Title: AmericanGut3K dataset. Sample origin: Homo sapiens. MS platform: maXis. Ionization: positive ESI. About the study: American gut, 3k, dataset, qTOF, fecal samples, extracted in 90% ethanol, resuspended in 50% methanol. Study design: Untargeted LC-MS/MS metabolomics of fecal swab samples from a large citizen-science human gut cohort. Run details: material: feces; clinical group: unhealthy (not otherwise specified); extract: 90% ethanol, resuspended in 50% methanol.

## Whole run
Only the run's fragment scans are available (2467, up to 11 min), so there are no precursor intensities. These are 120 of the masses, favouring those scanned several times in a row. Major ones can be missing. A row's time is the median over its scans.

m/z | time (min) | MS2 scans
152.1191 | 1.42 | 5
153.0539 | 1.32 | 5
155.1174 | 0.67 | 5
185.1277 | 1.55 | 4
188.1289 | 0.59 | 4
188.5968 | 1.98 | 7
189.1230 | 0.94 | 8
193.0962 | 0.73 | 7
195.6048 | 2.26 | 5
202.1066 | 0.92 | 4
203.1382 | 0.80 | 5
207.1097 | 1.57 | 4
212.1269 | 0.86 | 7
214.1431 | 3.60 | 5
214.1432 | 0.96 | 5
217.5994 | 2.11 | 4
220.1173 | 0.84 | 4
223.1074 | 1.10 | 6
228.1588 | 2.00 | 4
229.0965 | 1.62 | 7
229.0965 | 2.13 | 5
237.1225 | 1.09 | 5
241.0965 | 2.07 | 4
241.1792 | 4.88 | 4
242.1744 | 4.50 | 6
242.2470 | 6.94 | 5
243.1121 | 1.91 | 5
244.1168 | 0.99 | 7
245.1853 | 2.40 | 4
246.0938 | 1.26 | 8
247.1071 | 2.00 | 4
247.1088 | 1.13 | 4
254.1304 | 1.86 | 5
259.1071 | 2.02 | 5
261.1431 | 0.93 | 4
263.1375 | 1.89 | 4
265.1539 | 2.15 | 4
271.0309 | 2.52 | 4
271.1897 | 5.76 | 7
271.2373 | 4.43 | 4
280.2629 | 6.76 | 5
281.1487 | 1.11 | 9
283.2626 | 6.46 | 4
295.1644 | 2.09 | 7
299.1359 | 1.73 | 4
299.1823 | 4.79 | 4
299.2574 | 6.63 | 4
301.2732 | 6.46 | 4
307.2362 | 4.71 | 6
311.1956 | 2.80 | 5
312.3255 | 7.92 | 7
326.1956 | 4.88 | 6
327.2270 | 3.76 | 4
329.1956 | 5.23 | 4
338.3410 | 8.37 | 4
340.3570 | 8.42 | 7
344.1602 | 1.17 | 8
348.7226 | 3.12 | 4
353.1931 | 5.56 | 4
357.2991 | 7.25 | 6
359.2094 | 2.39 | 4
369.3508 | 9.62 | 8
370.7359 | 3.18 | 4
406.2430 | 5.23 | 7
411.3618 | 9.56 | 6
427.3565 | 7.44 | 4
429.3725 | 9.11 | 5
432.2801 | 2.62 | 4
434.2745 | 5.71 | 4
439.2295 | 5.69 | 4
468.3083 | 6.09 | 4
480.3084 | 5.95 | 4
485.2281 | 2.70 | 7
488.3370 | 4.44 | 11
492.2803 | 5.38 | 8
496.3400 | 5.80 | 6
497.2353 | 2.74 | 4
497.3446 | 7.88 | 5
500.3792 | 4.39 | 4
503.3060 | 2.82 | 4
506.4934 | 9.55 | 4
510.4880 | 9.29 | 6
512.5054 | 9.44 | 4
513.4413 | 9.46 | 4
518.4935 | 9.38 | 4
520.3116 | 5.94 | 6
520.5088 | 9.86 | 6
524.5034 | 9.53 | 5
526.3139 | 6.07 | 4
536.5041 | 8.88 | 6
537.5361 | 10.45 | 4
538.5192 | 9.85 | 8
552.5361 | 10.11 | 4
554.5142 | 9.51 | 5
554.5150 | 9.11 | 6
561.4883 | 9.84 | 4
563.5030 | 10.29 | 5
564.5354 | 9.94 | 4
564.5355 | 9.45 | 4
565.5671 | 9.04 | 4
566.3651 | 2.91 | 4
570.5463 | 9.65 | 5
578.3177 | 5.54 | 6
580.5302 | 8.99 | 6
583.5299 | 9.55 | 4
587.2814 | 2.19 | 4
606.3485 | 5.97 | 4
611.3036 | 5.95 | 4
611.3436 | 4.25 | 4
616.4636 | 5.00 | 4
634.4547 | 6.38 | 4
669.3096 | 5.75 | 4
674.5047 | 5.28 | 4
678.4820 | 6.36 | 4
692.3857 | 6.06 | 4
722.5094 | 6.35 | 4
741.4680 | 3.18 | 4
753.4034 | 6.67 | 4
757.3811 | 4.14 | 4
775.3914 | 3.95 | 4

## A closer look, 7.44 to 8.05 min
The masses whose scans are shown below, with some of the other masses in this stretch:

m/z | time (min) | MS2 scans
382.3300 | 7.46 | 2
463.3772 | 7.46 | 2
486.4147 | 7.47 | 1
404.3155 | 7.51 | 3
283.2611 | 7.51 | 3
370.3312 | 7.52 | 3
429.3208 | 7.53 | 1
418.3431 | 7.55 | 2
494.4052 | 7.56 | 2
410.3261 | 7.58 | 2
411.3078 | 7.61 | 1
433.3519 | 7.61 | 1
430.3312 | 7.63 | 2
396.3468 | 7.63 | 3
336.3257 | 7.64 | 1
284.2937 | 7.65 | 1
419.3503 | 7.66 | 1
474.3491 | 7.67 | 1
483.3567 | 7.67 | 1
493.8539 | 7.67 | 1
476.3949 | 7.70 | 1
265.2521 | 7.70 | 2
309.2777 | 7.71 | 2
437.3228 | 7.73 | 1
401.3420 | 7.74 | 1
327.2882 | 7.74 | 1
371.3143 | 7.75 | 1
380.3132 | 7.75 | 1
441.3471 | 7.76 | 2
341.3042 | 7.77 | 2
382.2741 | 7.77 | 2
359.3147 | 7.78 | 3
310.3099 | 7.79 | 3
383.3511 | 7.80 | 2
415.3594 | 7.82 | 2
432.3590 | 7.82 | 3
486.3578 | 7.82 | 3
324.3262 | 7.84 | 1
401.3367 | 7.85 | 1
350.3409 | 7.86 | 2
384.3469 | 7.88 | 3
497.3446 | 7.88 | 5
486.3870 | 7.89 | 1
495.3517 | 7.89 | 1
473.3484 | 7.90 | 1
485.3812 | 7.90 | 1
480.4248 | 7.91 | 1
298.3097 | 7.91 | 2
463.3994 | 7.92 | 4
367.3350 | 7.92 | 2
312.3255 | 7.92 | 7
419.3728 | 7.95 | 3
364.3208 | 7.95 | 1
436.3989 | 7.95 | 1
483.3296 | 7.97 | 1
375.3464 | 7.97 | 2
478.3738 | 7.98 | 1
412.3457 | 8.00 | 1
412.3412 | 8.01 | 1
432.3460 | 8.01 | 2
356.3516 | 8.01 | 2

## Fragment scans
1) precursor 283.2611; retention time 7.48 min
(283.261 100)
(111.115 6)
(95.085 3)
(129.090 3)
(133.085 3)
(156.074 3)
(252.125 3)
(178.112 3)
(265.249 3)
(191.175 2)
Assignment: Composition C18H35O2+; not identified further. A better scan would help confirm this.

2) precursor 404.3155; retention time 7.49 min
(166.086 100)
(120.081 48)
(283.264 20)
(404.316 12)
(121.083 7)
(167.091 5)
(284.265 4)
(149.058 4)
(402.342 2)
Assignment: [M+H]+ of Phe-C16:0 (C25H41NO3); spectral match. CCCCCCCCCCCCCCCC(=O)NC(Cc1ccccc1)C(=O)O Branching and double-bond position are not determined by this spectrum.
Fragment ions:
120.081 = C8H10N+
166.086 = C9H12NO2+
404.316 = precursor

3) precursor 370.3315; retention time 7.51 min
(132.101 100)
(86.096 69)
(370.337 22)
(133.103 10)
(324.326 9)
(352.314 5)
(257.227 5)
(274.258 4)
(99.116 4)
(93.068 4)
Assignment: Likely formula C22H43NO3 ([M+H]+, ion C22H44NO3+).
Chance of each structure for C22H43NO3 [M+H]+:
Leu-C16:0, CCCCCCCCCCCCCCCC(=O)NC(CC(C)C)C(=O)O 0.38
N-Palmitoyl isoleucine, CCCCCCCCCCCCCCCC(=O)NC(C(=O)O)C(C)CC 0.15
other 0.47
Fragment ions:
86.096 = C5H12N+
99.116 = C7H15+
132.101 = C6H14NO2+
257.227 = C19H29+
324.326 = C21H42NO+ (CH2O2 lost)

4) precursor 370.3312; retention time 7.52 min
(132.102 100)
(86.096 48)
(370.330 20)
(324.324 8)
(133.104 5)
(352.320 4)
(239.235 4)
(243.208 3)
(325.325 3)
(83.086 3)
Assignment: Likely formula C22H43NO3 ([M+H]+, ion C22H44NO3+).
Chance of each structure for C22H43NO3 [M+H]+:
Leu-C16:0, CCCCCCCCCCCCCCCC(=O)NC(CC(C)C)C(=O)O 0.39
N-Palmitoyl isoleucine, CCCCCCCCCCCCCCCC(=O)NC(C(=O)O)C(C)CC 0.15
other 0.46
Fragment ions:
86.096 = C5H12N+
132.102 = C6H14NO2+
324.324 = C21H42NO+ (CH2O2 lost)
352.320 = C22H42NO2+ (H2O lost)
370.330 = precursor

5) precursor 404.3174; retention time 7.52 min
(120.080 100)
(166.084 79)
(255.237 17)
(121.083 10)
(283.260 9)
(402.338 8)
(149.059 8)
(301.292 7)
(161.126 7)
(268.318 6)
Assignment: Composition C25H42NO3+; not identified further. A better scan would help confirm this.

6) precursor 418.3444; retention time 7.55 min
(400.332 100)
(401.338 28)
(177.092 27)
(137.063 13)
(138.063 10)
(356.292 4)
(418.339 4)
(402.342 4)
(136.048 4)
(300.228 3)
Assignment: Ion formula probably C25H44N3O2+. A better scan would help confirm this.
Fragment ions:
400.332 = C25H42N3O+ (H2O lost)
418.339 = precursor

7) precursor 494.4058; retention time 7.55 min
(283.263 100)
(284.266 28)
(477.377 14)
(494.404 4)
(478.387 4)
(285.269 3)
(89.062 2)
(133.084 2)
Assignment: Composition C26H56NO7+; not identified further. Some main peaks are unassigned, so the spectrum may be mixed.

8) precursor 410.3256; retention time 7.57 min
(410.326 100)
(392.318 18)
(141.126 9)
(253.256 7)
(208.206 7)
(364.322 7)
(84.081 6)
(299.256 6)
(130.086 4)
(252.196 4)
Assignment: Likely formula C24H43NO4 ([M+H]+, ion C24H44NO4+).
Fragment ions:
84.081 = C5H10N+
130.086 = C6H12NO2+
141.126 = C9H17O+
208.206 = C14H26N+
252.196 = C15H26NO2+ (C9H18O2 lost)
299.256 = C18H35O3+ (C6H9NO lost)
364.322 = C23H42NO2+ (CH2O2 lost)
410.326 = precursor

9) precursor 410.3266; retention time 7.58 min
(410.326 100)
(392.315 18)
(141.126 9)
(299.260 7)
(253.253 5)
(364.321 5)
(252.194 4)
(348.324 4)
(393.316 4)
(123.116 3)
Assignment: Composition C24H44NO4+; not identified further.
Fragment ions:
123.116 = C9H15+
252.194 = C15H26NO2+ (C9H18O2 lost)
253.253 = C17H33O+ (C7H11NO3 lost)
299.260 = C21H33N+•
348.324 = C23H42NO+ (CH2O3 lost)
364.321 = C23H42NO2+ (CH2O2 lost)
392.315 = C24H42NO3+ (H2O lost)
410.326 = precursor

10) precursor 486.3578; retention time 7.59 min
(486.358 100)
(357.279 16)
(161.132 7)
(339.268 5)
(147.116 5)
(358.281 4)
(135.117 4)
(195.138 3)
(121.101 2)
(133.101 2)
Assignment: Ion formula probably C30H48NO4+. A better scan would help confirm this.
Fragment ions:
121.101 = C9H13+
133.101 = C10H13+
135.117 = C10H15+
147.116 = C11H15+
161.132 = C12H17+
195.138 = C12H19O2+
339.268 = C24H35O+ (C6H13NO3 lost)
357.279 = C24H37O2+ (C6H11NO2 lost)
486.358 = precursor

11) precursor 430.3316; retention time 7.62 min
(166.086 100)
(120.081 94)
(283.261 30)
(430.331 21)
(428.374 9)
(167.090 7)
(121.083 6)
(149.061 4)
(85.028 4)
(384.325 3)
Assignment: Likely formula C27H43NO3 ([M+H]+, ion C27H44NO3+). Likely class: Carboxylic acids and derivatives.
Fragment ions:
120.081 = C8H10N+
166.086 = C9H12NO2+
283.261 = C18H35O2+ (C9H9NO lost)
430.331 = precursor

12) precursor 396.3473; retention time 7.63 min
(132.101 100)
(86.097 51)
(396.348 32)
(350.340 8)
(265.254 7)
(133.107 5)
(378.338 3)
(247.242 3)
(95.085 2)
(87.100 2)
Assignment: Lipid FA 18:1 amide of leucine (C24H45NO3, [M+H]+), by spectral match.
Fragment ions:
86.097 = C5H12N+
95.085 = C7H11+
132.101 = C6H14NO2+
247.242 = C18H31+ (C6H15NO3 lost)
350.340 = C23H44NO+ (CH2O2 lost)
396.348 = precursor

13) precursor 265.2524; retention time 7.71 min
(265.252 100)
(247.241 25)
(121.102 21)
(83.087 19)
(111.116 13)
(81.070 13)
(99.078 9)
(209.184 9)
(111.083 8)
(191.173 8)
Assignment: Likely formula C18H32O ([M+H]+, ion C18H33O+).

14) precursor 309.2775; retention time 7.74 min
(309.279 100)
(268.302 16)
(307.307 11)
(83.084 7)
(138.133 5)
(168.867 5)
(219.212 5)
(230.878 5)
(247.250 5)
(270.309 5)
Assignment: Composition C20H37O2+; not identified further. A better scan would help confirm this.

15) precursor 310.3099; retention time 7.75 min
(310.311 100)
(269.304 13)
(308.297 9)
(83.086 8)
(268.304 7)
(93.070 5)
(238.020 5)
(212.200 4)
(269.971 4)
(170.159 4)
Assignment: Ion formula probably C20H40NO+.

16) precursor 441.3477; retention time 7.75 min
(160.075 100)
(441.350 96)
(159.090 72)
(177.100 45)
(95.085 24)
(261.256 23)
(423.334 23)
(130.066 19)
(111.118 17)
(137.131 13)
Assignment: By mass alone: 95.085 C7H11+. Formula: undetermined. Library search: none.

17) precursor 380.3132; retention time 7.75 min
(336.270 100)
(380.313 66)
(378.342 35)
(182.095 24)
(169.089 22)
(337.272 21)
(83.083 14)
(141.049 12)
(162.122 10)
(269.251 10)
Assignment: Ion formula probably C21H43NNaO3+. This ion alone may not settle the call.

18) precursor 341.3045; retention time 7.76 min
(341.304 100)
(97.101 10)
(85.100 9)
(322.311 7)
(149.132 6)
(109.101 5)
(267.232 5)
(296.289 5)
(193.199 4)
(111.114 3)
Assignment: By mass alone: 109.101 C8H13+, 97.101 C7H13+, 85.100 C6H13+. Formula: undetermined. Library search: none.

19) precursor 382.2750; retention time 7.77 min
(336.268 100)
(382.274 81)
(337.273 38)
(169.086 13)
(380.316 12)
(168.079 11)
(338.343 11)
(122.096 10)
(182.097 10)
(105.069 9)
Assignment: Ion formula probably C25H36NO2+. A better scan would help confirm this.
Fragment ions:
105.069 = C8H9+
122.096 = C8H12N+
182.097 = C13H12N+
336.268 = C24H34N+ (CH2O2 lost)
382.274 = precursor

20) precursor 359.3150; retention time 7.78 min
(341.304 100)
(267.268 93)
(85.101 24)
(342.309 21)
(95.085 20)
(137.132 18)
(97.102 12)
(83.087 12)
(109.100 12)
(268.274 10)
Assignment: Composition C21H43O4+; not identified further. A better scan would help confirm this.
Fragment ions:
85.101 = C6H13+
95.085 = C7H11+
137.132 = C10H17+
267.268 = C18H35O+ (C3H8O3 lost)
341.304 = C21H41O3+ (H2O lost)

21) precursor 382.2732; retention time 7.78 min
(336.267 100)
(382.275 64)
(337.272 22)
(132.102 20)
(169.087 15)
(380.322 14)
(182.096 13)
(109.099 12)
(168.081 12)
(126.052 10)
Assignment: Precursor loses CH2O2 to 336.267. Candidate ion formulas, none certain: C25H36NO2+ 0.89. The first would be C25H35NO2 as [M+H]+. Under C25H36NO2+: peaks explained: 336.267 C24H34N+, 182.096 C13H12N+, 168.081 C12H10N+, 132.102 C6H14NO2+. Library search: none.

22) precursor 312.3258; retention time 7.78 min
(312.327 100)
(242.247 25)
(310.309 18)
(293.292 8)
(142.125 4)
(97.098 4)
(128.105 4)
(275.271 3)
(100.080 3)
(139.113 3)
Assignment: Likely formula C20H41NO ([M+H]+, ion C20H42NO+).

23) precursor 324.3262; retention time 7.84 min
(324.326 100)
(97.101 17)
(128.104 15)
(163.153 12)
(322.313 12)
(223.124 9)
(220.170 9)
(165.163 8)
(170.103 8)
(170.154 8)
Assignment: Ion formula probably C21H42NO+.

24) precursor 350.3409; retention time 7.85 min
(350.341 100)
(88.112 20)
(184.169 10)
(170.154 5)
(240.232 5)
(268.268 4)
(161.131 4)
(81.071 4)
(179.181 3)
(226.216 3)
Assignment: Likely amylamine-C18:2, CCCCCC=CCC=CCCCCCCCC(=O)NCCCCC or a close isomer (C23H43NO, [M+H]+). Likely class: Fatty Acyls.
Chance of each structure for C23H43NO [M+H]+:
amylamine-C18:2, CCCCCC=CCC=CCCCCCCCC(=O)NCCCCC 0.22
N-[(9Z,12Z)-octadeca-9,12-dienyl]pentanamide, CCCCCC=CCC=CCCCCCCCCNC(=O)CCCC 0.04
N-[(9Z,12Z)-nonadeca-9,12-dienyl]butanamide, CCCCCCC=CCC=CCCCCCCCCNC(=O)CCC 0.04
other 0.70
Fragment ions:
88.112 = C5H14N+
170.154 = C10H20NO+ (C13H24 lost)
184.169 = C11H22NO+ (C12H22 lost)
226.216 = C14H28NO+ (C9H16 lost)
240.232 = C15H30NO+ (C8H14 lost)
350.341 = precursor

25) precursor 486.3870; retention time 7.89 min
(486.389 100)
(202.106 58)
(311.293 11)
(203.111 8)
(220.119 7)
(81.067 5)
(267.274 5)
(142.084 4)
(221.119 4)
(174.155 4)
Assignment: Formula: undetermined. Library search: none.

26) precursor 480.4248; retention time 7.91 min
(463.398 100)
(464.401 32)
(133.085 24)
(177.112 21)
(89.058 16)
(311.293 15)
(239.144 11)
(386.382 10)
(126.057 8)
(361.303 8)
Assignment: Ion formula probably C26H58NO6+.
Fragment ions:
463.398 = C26H55O6+ (NH3 lost)

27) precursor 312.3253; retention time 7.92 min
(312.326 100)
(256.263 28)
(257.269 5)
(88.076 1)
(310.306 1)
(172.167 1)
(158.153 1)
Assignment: Likely formula C20H41NO ([M+H]+, ion C20H42NO+).
Fragment ions:
88.076 = C4H10NO+
256.263 = C16H34NO+ (C4H8 lost)
312.326 = precursor

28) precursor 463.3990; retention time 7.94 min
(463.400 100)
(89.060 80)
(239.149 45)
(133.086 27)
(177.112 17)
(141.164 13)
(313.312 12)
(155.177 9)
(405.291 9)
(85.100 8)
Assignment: Likely formula C26H54O6 ([M+H]+, ion C26H55O6+). A better scan would help confirm this.
Fragment ions:
85.100 = C6H13+
141.164 = C10H21+
239.149 = C10H23O6+
463.400 = precursor

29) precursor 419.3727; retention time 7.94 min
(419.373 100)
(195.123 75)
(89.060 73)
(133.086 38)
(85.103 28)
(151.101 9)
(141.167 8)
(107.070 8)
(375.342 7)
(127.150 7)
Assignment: Likely formula C24H50O5 ([M+H]+, ion C24H51O5+). A better scan would help confirm this.
Chance of each structure for C24H50O5 [M+H]+:
2-[2-[2-(2-hexadecoxyethoxy)ethoxy]ethoxy]ethanol, CCCCCCCCCCCCCCCCOCCOCCOCCOCCO 0.31
1-[2-[2-[2-(2-hexoxyethoxy)ethoxy]ethoxy]ethoxy]decane, CCCCCCCCCCOCCOCCOCCOCCOCCCCCC 0.03
1-[2-[2-[2-(2-octoxyethoxy)ethoxy]ethoxy]ethoxy]octane, CCCCCCCCOCCOCCOCCOCCOCCCCCCCC 0.03
other 0.63
Fragment ions:
107.070 = C4H11O3+
195.123 = C8H19O5+
419.373 = precursor

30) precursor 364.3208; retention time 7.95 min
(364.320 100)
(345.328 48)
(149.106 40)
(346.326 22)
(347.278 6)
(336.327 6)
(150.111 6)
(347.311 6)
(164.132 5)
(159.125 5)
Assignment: Ion formula probably C23H42NO2+.

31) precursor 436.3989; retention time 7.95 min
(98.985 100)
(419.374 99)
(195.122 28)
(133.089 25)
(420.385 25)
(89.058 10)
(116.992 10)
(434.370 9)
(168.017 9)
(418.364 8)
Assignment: Comes out with scan 29, and together they fit one molecule, C24H50O5, as [M+H]+ there and [M+NH4]+ here. The ion is then C24H54NO5+.

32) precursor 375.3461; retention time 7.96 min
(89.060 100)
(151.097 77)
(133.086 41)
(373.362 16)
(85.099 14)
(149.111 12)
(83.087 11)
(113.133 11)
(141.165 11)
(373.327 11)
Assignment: Likely formula C22H46O4 ([M+H]+, ion C22H47O4+). Likely class: Organooxygen compounds.
Chance of each structure for C22H46O4 [M+H]+:
2-[2-(2-hexadecoxyethoxy)ethoxy]ethanol, CCCCCCCCCCCCCCCCOCCOCCOCCO 0.38
other 0.62
Fragment ions:
151.097 = C6H15O4+

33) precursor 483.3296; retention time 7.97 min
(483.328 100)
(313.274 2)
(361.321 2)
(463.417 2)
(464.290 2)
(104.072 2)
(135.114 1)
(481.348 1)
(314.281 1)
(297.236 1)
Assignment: Ion formula probably C25H48NaO7+. This ion alone may not settle the call.

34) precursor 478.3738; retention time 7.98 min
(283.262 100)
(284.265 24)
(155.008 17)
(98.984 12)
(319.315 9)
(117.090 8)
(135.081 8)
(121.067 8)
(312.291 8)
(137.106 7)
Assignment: By mass alone: 135.081 C9H11O+. Candidate ion formulas, none certain: C25H52NO7+ 0.16. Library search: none.

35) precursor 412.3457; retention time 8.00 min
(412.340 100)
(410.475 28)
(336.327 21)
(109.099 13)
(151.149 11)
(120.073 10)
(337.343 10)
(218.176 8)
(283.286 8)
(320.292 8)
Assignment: Formula: undetermined. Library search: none.

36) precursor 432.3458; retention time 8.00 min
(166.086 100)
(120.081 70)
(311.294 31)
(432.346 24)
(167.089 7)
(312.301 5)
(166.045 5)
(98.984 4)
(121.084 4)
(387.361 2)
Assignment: Level 3: C27H45NO3 | [M+H]+ | CCCCCCCCCCCCCCCCCC(=O)NC(Cc1ccccc1)C(=O)O or isomer Chain isomers are possible.
Fragment ions:
120.081 = C8H10N+
166.086 = C9H12NO2+
432.346 = precursor

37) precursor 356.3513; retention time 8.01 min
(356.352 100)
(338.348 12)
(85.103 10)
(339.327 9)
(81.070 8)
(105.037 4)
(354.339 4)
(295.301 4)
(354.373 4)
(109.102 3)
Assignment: Ion formula probably C22H46NO2+.

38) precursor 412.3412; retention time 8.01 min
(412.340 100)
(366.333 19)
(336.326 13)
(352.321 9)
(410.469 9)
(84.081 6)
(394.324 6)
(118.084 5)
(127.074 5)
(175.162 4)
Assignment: Ion formula probably C24H46NO4+.

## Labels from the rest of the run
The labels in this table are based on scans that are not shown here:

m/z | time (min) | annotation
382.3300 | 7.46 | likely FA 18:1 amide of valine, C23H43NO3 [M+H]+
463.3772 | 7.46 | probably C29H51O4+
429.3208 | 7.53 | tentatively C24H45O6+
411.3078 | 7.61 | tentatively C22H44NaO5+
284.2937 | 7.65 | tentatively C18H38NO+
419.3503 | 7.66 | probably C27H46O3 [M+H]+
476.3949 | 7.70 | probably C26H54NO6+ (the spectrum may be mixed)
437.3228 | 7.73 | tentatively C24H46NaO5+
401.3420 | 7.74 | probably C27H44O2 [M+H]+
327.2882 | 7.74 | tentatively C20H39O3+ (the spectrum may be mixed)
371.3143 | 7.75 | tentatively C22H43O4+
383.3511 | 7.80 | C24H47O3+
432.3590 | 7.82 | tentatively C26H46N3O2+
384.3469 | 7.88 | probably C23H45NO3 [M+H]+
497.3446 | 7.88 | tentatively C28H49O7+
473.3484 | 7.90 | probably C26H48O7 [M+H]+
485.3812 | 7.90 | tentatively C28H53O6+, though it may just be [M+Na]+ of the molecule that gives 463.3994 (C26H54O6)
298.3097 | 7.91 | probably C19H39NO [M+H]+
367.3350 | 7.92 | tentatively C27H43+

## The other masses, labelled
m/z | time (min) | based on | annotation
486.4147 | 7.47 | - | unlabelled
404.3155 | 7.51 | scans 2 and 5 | putatively Phe-C16:0 or an isomer, C25H41NO3 [M+H]+
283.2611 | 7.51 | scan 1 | probably C18H35O2+
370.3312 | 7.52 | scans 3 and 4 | probably C22H43NO3 [M+H]+
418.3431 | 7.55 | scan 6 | tentatively C25H44N3O2+
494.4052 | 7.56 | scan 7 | probably C26H56NO7+ (the spectrum may be mixed)
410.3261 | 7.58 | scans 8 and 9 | probably C24H43NO4 [M+H]+
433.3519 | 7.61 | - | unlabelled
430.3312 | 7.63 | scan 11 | probably C27H43NO3 [M+H]+
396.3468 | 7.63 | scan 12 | putatively FA 18:1 amide of leucine, C24H45NO3 [M+H]+
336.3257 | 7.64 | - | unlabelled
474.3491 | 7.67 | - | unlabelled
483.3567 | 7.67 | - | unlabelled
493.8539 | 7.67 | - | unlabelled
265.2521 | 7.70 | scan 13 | probably C18H32O [M+H]+
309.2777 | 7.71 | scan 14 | probably C20H37O2+
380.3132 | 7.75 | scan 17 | tentatively C21H43NNaO3+
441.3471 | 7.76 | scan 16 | unlabelled
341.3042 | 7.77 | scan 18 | unlabelled
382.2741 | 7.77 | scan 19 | tentatively C25H36NO2+
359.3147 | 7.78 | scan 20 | probably C21H43O4+
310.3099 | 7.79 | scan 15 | tentatively C20H40NO+
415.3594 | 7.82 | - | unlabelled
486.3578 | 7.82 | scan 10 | tentatively C30H48NO4+
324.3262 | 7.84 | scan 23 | tentatively C21H42NO+
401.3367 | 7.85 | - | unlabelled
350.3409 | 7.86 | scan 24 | likely amylamine-C18:2 or an isomer, C23H43NO [M+H]+
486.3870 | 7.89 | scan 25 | unlabelled
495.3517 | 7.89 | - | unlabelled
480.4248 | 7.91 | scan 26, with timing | probably [M+NH4]+ of the molecule that gives 463.3994 (C26H54O6)
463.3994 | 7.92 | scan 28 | probably C26H54O6 [M+H]+
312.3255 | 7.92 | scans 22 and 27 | probably C20H41NO [M+H]+
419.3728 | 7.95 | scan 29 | probably C24H50O5 [M+H]+
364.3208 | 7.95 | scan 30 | tentatively C23H42NO2+
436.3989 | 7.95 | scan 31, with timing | probably [M+NH4]+ of the molecule that gives 419.3728 (C24H50O5)
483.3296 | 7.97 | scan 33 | tentatively C25H48NaO7+
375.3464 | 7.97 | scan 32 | probably C22H46O4 [M+H]+
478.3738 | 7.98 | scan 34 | unlabelled
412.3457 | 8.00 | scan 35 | unlabelled
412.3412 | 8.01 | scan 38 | tentatively C24H46NO4+
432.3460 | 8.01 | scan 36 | tentatively CCCCCCCCCCCCCCCCCC(=O)NC(Cc1ccccc1)C(=O)O or an isomer, C27H45NO3 [M+H]+
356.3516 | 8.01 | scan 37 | tentatively C22H46NO2+

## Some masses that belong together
- At 7.92 min, 2 masses probably come from one molecule, C26H54O6: 463.3994 [M+H]+ and 480.4248 [M+NH4]+.
- At 7.95 min, 2 masses probably come from one molecule, C24H50O5: 419.3728 [M+H]+ and 436.3989 [M+NH4]+.